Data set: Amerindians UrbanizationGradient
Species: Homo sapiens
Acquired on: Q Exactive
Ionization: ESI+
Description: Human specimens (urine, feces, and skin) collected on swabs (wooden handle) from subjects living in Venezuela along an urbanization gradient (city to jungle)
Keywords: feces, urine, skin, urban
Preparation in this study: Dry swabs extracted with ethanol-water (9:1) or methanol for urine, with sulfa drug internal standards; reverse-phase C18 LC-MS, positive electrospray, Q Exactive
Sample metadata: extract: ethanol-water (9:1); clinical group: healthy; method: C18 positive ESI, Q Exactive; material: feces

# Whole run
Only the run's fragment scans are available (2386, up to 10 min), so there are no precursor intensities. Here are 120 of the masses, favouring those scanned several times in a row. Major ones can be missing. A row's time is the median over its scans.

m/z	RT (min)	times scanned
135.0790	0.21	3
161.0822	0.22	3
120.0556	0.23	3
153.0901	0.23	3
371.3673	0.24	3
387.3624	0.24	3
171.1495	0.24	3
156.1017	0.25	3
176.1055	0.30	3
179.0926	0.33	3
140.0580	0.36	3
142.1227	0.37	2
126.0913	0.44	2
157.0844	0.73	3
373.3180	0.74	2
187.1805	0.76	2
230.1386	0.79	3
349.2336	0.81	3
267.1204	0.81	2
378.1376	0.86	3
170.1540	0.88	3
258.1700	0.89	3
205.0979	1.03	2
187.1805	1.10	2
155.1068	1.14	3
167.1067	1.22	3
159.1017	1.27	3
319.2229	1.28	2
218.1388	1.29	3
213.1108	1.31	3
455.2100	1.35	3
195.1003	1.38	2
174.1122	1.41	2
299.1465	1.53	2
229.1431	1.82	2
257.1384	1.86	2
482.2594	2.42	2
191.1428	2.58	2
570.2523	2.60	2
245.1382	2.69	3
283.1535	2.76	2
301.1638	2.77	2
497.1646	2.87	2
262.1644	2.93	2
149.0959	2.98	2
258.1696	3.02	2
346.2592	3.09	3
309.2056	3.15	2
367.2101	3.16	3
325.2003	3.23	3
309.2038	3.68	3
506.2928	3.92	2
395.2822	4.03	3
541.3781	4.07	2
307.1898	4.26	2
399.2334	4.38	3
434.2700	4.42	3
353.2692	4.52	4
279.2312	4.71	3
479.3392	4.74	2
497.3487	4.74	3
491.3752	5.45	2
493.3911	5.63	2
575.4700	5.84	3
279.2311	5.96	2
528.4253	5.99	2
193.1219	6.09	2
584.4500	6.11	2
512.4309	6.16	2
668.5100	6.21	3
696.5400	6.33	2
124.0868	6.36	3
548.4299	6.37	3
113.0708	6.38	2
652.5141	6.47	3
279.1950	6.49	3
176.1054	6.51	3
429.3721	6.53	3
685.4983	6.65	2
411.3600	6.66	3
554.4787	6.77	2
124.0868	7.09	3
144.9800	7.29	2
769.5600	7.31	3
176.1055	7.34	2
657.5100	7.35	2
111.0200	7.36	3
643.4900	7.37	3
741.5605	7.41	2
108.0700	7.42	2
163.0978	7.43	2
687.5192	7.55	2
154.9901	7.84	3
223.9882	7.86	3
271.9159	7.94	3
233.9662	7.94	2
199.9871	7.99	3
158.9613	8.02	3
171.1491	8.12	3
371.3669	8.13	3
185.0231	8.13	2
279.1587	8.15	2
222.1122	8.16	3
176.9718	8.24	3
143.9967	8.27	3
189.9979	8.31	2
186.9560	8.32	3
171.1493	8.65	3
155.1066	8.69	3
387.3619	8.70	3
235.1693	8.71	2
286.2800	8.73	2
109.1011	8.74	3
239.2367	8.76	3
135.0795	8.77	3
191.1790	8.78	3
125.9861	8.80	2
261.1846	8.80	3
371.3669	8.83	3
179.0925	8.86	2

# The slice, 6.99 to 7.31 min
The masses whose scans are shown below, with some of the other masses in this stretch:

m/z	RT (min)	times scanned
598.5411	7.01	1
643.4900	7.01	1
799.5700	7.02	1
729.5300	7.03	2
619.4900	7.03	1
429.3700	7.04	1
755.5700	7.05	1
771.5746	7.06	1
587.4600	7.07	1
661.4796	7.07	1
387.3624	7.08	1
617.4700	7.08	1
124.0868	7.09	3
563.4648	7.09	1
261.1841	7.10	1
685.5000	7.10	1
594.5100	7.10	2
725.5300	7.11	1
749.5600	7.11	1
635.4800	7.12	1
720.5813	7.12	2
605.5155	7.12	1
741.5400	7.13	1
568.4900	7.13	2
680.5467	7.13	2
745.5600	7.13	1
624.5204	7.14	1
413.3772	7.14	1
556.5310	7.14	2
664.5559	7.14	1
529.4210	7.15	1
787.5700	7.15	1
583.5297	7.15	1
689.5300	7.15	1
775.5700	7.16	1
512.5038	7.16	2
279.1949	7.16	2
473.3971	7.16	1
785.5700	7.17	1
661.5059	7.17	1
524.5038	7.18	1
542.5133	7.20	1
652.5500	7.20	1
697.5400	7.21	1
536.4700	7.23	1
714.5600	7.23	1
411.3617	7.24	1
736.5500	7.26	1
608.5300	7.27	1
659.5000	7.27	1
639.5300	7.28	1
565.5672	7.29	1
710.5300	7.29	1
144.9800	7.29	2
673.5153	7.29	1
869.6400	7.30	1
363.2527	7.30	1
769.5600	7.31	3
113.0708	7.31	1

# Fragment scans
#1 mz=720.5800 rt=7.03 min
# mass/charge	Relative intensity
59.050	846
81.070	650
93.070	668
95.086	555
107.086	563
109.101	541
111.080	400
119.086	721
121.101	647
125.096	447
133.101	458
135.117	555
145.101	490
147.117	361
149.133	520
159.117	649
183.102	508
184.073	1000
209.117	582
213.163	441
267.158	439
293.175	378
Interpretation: Small ions: 159.117 C12H15+, 149.133 C11H17+, 119.086 C9H11+, 109.101 C8H13+, 107.086 C8H11+, 95.086 C7H11+, 93.070 C7H9+, 81.070 C6H9+, 59.050 C3H7O+.

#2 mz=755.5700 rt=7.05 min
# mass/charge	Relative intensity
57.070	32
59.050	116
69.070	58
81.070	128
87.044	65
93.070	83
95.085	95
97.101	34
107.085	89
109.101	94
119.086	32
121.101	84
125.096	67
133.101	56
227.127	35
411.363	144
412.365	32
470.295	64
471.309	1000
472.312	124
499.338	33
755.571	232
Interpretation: Candidate ion formulas, none certain: C42H80N2O7P+ 0.22. Small ions: 109.101 C8H13+, 107.085 C8H11+, 95.085 C7H11+, 93.070 C7H9+, 87.044 C4H7O2+, 81.070 C6H9+, 69.070 C5H9+, 59.050 C3H7O+.

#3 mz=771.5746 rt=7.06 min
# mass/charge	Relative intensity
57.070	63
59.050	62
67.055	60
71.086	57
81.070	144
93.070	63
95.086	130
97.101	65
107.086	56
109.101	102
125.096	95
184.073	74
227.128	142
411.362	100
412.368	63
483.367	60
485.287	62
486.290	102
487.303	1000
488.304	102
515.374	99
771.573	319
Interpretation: Small ions: 109.101 C8H13+, 107.086 C8H11+, 97.101 C7H13+, 95.086 C7H11+, 93.070 C7H9+, 81.070 C6H9+, 71.086 C5H11+, 67.055 C5H7+, 59.050 C3H7O+, 57.070 C4H9+.

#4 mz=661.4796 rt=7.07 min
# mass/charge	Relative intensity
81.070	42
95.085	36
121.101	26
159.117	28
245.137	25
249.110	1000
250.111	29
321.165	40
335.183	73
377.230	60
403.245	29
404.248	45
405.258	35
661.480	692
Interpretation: Candidate ion formulas, none certain: C38H65N2O7+ 0.10.

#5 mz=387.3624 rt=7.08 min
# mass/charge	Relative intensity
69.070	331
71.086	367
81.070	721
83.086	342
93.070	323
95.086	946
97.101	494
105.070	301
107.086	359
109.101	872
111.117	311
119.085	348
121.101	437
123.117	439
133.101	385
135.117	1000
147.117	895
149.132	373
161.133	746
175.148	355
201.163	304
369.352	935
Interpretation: C27H47O+; most likely C27H46O as [M+H]+. No structure assigned. Likely class: Steroids and steroid derivatives.
Assigned peaks: m/z 69.070 C5H9+; m/z 71.086 C5H11+; m/z 81.070 C6H9+; m/z 83.086 C6H11+; m/z 93.070 C7H9+; m/z 95.086 C7H11+; m/z 97.101 C7H13+; m/z 105.070 C8H9+; m/z 107.086 C8H11+; m/z 109.101 C8H13+; m/z 111.117 C8H15+; m/z 119.085 C9H11+; m/z 123.117 C9H15+; m/z 149.132 C11H17+; m/z 161.133 C12H17+; m/z 175.148 C13H19+; m/z 201.163 C15H21+; m/z 369.352 C27H45+
Structure candidates for C27H46O [M+H]+, most likely first: Cholestan-3-One, CC(C)CCCC(C)C1CCC2C3CCC4CC(=O)CCC4(C)C3CCC12C 0.15; CC(C)CCCC(C)C1CCC2C3CCC4CC(O)CCC45CC35CCC12C 0.05; other 0.80

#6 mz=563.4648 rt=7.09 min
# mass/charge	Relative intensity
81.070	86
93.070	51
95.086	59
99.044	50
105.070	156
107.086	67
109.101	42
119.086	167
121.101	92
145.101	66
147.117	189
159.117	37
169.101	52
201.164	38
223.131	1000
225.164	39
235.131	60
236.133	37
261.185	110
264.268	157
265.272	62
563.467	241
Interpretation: Ion formula probably C33H64NaO5+. Another ion of the same compound would help confirm this.
Assigned peaks: m/z 81.070 C6H9+; m/z 93.070 C7H9+; m/z 95.086 C7H11+; m/z 99.044 C5H7O2+; m/z 105.070 C8H9+; m/z 107.086 C8H11+; m/z 109.101 C8H13+; m/z 119.086 C9H11+; m/z 169.101 C13H13+; m/z 223.131 C11H20NaO3+; m/z 235.131 C12H20NaO3+; m/z 261.185 C17H25O2+; m/z 563.467 C33H64NaO5+ precursor

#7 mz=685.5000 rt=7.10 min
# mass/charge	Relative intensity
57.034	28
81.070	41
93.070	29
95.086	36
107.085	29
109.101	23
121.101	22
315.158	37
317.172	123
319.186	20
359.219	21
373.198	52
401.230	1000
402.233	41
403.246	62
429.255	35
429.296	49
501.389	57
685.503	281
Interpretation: Candidate ion formulas, none certain: C40H70NaO7+ 0.22; C37H69N2O9+ 0.12.

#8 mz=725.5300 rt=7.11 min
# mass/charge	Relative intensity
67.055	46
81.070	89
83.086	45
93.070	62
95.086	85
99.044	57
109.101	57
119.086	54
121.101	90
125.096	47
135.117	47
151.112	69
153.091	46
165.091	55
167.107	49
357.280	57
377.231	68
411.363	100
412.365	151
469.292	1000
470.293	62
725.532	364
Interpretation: Candidate ion formulas, none certain: C40H73N2O9+ 0.10. Small ions: 119.086 C9H11+, 109.101 C8H13+, 95.086 C7H11+, 93.070 C7H9+, 81.070 C6H9+.

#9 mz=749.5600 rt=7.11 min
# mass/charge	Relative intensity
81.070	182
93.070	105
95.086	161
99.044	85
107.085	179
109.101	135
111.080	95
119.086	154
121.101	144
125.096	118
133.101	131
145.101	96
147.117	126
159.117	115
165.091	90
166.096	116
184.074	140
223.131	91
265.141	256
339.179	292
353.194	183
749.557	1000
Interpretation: Small ions: 159.117 C12H15+, 119.086 C9H11+, 109.101 C8H13+, 107.085 C8H11+, 95.086 C7H11+, 93.070 C7H9+, 81.070 C6H9+.

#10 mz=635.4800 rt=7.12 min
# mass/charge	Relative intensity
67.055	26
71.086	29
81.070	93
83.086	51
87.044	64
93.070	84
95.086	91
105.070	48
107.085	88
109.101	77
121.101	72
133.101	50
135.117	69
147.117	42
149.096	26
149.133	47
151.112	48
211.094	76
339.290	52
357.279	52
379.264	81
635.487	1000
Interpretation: Small ions: 149.133 C11H17+, 109.101 C8H13+, 107.085 C8H11+, 105.070 C8H9+, 95.086 C7H11+, 93.070 C7H9+, 87.044 C4H7O2+, 83.086 C6H11+, 81.070 C6H9+, 71.086 C5H11+, 67.055 C5H7+.

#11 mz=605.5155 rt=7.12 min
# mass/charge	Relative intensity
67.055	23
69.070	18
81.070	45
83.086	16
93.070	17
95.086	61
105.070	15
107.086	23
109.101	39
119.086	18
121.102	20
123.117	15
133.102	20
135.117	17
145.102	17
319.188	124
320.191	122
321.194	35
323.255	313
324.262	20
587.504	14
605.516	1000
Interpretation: Ion formula probably C38H69O5+. Another ion of the same compound would help confirm this.

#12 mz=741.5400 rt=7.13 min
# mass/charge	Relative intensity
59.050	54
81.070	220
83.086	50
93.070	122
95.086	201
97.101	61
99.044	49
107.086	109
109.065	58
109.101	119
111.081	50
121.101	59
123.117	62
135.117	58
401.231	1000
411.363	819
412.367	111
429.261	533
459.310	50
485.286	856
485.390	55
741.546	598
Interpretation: Small ions: 123.117 C9H15+, 109.101 C8H13+, 107.086 C8H11+, 97.101 C7H13+, 95.086 C7H11+, 93.070 C7H9+, 81.070 C6H9+, 59.050 C3H7O+.

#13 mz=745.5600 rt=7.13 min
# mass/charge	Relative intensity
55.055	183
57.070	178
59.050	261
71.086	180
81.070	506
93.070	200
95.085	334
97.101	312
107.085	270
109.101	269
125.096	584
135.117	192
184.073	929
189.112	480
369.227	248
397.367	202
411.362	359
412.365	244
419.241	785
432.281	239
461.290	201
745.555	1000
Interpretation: Small ions: 109.101 C8H13+, 107.085 C8H11+, 97.101 C7H13+, 95.085 C7H11+, 93.070 C7H9+, 81.070 C6H9+, 71.086 C5H11+, 59.050 C3H7O+, 57.070 C4H9+, 55.055 C4H7+.

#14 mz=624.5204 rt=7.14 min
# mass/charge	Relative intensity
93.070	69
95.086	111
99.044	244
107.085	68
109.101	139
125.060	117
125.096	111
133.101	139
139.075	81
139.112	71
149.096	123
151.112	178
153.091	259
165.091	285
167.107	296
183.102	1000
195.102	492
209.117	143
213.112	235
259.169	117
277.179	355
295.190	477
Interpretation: Ion formula probably C37H70NO6+.
Assigned peaks: m/z 93.070 C7H9+; m/z 95.086 C7H11+; m/z 99.044 C5H7O2+; m/z 107.085 C8H11+; m/z 109.101 C8H13+; m/z 125.060 C7H9O2+; m/z 139.075 C8H11O2+; m/z 139.112 C9H15O+; m/z 149.096 C10H13O+; m/z 151.112 C10H15O+; m/z 153.091 C9H13O2+; m/z 165.091 C10H13O2+; m/z 167.107 C10H15O2+; m/z 183.102 C10H15O3+; m/z 195.102 C11H15O3+; m/z 209.117 C12H17O3+; m/z 213.112 C11H17O4+; m/z 259.169 C17H23O2+; m/z 277.179 C17H25O3+; m/z 295.190 C17H27O4+

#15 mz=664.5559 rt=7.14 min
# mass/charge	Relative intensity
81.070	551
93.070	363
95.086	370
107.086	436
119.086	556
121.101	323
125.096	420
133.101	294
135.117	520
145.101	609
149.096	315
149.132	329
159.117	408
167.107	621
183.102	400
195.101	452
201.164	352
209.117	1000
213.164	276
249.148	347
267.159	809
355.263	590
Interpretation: Ion formula probably C40H74NO6+.
Assigned peaks: m/z 81.070 C6H9+; m/z 93.070 C7H9+; m/z 95.086 C7H11+; m/z 107.086 C8H11+; m/z 119.086 C9H11+; m/z 149.096 C10H13O+; m/z 149.132 C11H17+; m/z 159.117 C12H15+; m/z 167.107 C10H15O2+; m/z 183.102 C10H15O3+; m/z 195.101 C11H15O3+; m/z 201.164 C15H21+; m/z 209.117 C12H17O3+; m/z 213.164 C16H21+; m/z 249.148 C15H21O3+; m/z 267.159 C15H23O4+; m/z 355.263 C24H35O2+

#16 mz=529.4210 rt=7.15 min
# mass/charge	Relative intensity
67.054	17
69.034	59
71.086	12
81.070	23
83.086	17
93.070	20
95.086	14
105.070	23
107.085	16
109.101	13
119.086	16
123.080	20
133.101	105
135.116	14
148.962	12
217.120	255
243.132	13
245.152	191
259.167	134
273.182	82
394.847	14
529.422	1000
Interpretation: Small ions: 119.086 C9H11+, 109.101 C8H13+, 107.085 C8H11+, 105.070 C8H9+, 95.086 C7H11+, 93.070 C7H9+, 83.086 C6H11+, 81.070 C6H9+, 67.054 C5H7+.

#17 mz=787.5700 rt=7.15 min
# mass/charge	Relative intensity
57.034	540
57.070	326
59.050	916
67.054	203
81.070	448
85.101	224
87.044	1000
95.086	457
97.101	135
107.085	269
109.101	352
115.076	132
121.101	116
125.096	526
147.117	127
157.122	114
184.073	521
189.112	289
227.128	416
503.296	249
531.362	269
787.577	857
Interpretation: Small ions: 109.101 C8H13+, 107.085 C8H11+, 97.101 C7H13+, 95.086 C7H11+, 87.044 C4H7O2+, 85.101 C6H13+, 81.070 C6H9+, 67.054 C5H7+, 59.050 C3H7O+, 57.070 C4H9+, 57.034 C3H5O+.

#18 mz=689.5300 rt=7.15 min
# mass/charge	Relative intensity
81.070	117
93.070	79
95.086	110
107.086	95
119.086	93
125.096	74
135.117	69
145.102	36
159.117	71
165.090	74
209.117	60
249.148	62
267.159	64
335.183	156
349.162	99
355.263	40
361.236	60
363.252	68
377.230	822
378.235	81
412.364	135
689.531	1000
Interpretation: Candidate ion formulas, none certain: C37H73N2O9+ 0.11. Small ions: 159.117 C12H15+, 119.086 C9H11+, 107.086 C8H11+, 95.086 C7H11+, 93.070 C7H9+, 81.070 C6H9+.

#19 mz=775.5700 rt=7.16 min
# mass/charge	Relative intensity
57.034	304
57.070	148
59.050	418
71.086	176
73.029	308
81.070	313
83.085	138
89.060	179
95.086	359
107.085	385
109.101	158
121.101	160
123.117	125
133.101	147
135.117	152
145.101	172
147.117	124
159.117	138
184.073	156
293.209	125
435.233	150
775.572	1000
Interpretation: Small ions: 159.117 C12H15+, 123.117 C9H15+, 109.101 C8H13+, 107.085 C8H11+, 95.086 C7H11+, 89.060 C4H9O2+, 83.085 C6H11+, 81.070 C6H9+, 73.029 C3H5O2+, 71.086 C5H11+, 59.050 C3H7O+, 57.070 C4H9+, 57.034 C3H5O+.

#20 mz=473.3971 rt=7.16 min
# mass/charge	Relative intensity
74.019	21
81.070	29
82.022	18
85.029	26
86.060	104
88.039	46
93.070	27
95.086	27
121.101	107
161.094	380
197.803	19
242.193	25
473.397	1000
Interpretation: Ion formula probably C29H54NaO3+. Another ion of the same compound would help confirm this.
Assigned peaks: m/z 81.070 C6H9+; m/z 85.029 C4H5O2+; m/z 93.070 C7H9+; m/z 95.086 C7H11+; m/z 161.094 C9H14NaO+; m/z 473.397 C29H54NaO3+ precursor

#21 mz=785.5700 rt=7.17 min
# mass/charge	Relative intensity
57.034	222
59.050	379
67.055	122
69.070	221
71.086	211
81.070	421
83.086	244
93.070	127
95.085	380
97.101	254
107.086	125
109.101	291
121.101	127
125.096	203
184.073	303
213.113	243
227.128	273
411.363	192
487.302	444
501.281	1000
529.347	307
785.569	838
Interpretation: Small ions: 109.101 C8H13+, 107.086 C8H11+, 97.101 C7H13+, 95.085 C7H11+, 93.070 C7H9+, 83.086 C6H11+, 81.070 C6H9+, 71.086 C5H11+, 69.070 C5H9+, 67.055 C5H7+, 59.050 C3H7O+, 57.034 C3H5O+.

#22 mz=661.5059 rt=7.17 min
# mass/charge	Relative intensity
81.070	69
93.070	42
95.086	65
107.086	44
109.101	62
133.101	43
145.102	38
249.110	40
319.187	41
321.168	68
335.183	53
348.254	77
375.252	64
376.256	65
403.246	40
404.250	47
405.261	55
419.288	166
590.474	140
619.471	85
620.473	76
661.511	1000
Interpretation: Small ions: 109.101 C8H13+, 107.086 C8H11+, 95.086 C7H11+, 93.070 C7H9+, 81.070 C6H9+.

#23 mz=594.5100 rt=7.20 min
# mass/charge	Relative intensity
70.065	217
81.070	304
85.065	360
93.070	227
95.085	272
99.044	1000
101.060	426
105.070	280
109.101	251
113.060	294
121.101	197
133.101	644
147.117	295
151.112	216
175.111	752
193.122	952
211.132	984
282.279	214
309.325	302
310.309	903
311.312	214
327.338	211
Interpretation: Ion formula probably C36H68NO5+. A better scan would help confirm this.
Assigned peaks: m/z 81.070 C6H9+; m/z 85.065 C5H9O+; m/z 93.070 C7H9+; m/z 95.085 C7H11+; m/z 99.044 C5H7O2+; m/z 101.060 C5H9O2+; m/z 105.070 C8H9+; m/z 109.101 C8H13+; m/z 113.060 C6H9O2+; m/z 151.112 C10H15O+; m/z 175.111 C12H15O+; m/z 193.122 C12H17O2+; m/z 211.132 C12H19O3+; m/z 282.279 C18H36NO+; m/z 310.309 C20H40NO+

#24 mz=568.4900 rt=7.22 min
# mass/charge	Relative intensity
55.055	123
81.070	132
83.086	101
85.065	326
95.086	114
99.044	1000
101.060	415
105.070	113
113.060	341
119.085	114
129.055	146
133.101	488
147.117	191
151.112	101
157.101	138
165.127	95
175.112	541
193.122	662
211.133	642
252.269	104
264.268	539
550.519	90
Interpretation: C34H66NO5+; most likely C34H65NO5 as [M+H]+. No structure assigned. A better scan would help confirm this.
Assigned peaks: m/z 55.055 C4H7+; m/z 81.070 C6H9+; m/z 83.086 C6H11+; m/z 85.065 C5H9O+; m/z 95.086 C7H11+; m/z 99.044 C5H7O2+; m/z 101.060 C5H9O2+; m/z 105.070 C8H9+; m/z 113.060 C6H9O2+; m/z 119.085 C9H11+; m/z 129.055 C6H9O3+; m/z 151.112 C10H15O+; m/z 157.101 C12H13+; m/z 165.127 C11H17O+; m/z 175.112 C12H15O+; m/z 193.122 C12H17O2+; m/z 211.133 C12H19O3+; m/z 252.269 C17H34N+; m/z 264.268 C18H34N+
Structure candidates for C34H65NO5 [M+H]+, most likely first: CC(C)CCCCCCCCCCCC(=O)OC(CCCCCCCCCCCC(C)C)CC(=O)NCC(=O)O 0.35; other 0.65

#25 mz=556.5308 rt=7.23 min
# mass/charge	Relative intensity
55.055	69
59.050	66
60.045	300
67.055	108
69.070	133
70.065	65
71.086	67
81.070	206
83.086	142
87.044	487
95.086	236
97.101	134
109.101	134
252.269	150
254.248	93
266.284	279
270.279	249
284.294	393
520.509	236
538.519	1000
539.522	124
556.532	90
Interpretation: C34H70NO4+; most likely C34H69NO4 as [M+H]+. No structure assigned.
Assigned peaks: m/z 55.055 C4H7+; m/z 59.050 C3H7O+; m/z 60.045 C2H6NO+; m/z 67.055 C5H7+; m/z 69.070 C5H9+; m/z 70.065 C4H8N+; m/z 71.086 C5H11+; m/z 81.070 C6H9+; m/z 83.086 C6H11+; m/z 87.044 C4H7O2+; m/z 95.086 C7H11+; m/z 97.101 C7H13+; m/z 109.101 C8H13+; m/z 252.269 C17H34N+; m/z 254.248 C16H32NO+; m/z 266.284 C18H36N+; m/z 270.279 C17H36NO+; m/z 284.294 C18H38NO+; m/z 520.509 C34H66NO2+; m/z 538.519 C34H68NO3+; m/z 556.532 C34H70NO4+ precursor

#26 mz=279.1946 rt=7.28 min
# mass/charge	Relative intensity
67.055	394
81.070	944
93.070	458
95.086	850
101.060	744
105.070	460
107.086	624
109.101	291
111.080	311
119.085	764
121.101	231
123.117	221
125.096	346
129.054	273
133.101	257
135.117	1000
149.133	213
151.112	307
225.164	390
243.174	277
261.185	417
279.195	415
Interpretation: Composition C17H27O3+; not identified further.
Assigned peaks: m/z 67.055 C5H7+; m/z 81.070 C6H9+; m/z 93.070 C7H9+; m/z 95.086 C7H11+; m/z 101.060 C5H9O2+; m/z 105.070 C8H9+; m/z 107.086 C8H11+; m/z 109.101 C8H13+; m/z 111.080 C7H11O+; m/z 119.085 C9H11+; m/z 123.117 C9H15+; m/z 129.054 C6H9O3+; m/z 149.133 C11H17+; m/z 151.112 C10H15O+; m/z 225.164 C17H21+; m/z 243.174 C17H23O+; m/z 261.185 C17H25O2+; m/z 279.195 C17H27O3+ precursor

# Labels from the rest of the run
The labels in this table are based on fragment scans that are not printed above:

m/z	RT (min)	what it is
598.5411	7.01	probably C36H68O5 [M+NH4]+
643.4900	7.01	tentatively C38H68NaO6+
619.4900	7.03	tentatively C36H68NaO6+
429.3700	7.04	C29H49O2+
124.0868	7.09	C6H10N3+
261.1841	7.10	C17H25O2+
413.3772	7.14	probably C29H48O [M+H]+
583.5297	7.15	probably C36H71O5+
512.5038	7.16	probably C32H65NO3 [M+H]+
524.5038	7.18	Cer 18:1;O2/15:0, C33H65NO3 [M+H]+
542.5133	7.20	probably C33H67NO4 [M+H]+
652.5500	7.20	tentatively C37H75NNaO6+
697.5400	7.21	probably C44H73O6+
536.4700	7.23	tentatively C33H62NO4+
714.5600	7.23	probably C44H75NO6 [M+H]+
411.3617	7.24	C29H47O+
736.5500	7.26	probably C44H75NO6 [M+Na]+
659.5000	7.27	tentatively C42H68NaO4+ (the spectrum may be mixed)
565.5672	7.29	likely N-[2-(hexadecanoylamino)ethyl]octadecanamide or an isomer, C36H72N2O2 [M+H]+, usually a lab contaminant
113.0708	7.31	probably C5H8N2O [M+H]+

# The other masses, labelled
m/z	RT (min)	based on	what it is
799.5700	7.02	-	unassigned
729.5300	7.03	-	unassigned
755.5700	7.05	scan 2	unassigned
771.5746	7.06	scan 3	unassigned
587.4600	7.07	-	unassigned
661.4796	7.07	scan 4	unassigned
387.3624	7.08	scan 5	probably C27H46O [M+H]+
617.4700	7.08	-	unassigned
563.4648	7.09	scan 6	tentatively C33H64NaO5+
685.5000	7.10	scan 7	unassigned
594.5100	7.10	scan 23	tentatively C36H68NO5+
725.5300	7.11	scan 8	unassigned
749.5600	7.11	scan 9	unassigned
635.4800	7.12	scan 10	unassigned
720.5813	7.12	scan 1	unassigned
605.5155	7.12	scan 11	tentatively C38H69O5+
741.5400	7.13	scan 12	unassigned
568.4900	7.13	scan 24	probably C34H65NO5 [M+H]+
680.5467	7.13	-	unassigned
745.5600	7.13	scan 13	unassigned
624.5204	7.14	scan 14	tentatively C37H70NO6+
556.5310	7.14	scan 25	probably C34H69NO4 [M+H]+
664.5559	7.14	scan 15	tentatively C40H74NO6+
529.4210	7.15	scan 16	unassigned
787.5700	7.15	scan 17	unassigned
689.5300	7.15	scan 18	unassigned
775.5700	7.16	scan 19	unassigned
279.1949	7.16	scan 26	C17H27O3+
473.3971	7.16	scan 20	tentatively C29H54NaO3+
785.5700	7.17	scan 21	unassigned
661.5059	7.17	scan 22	unassigned
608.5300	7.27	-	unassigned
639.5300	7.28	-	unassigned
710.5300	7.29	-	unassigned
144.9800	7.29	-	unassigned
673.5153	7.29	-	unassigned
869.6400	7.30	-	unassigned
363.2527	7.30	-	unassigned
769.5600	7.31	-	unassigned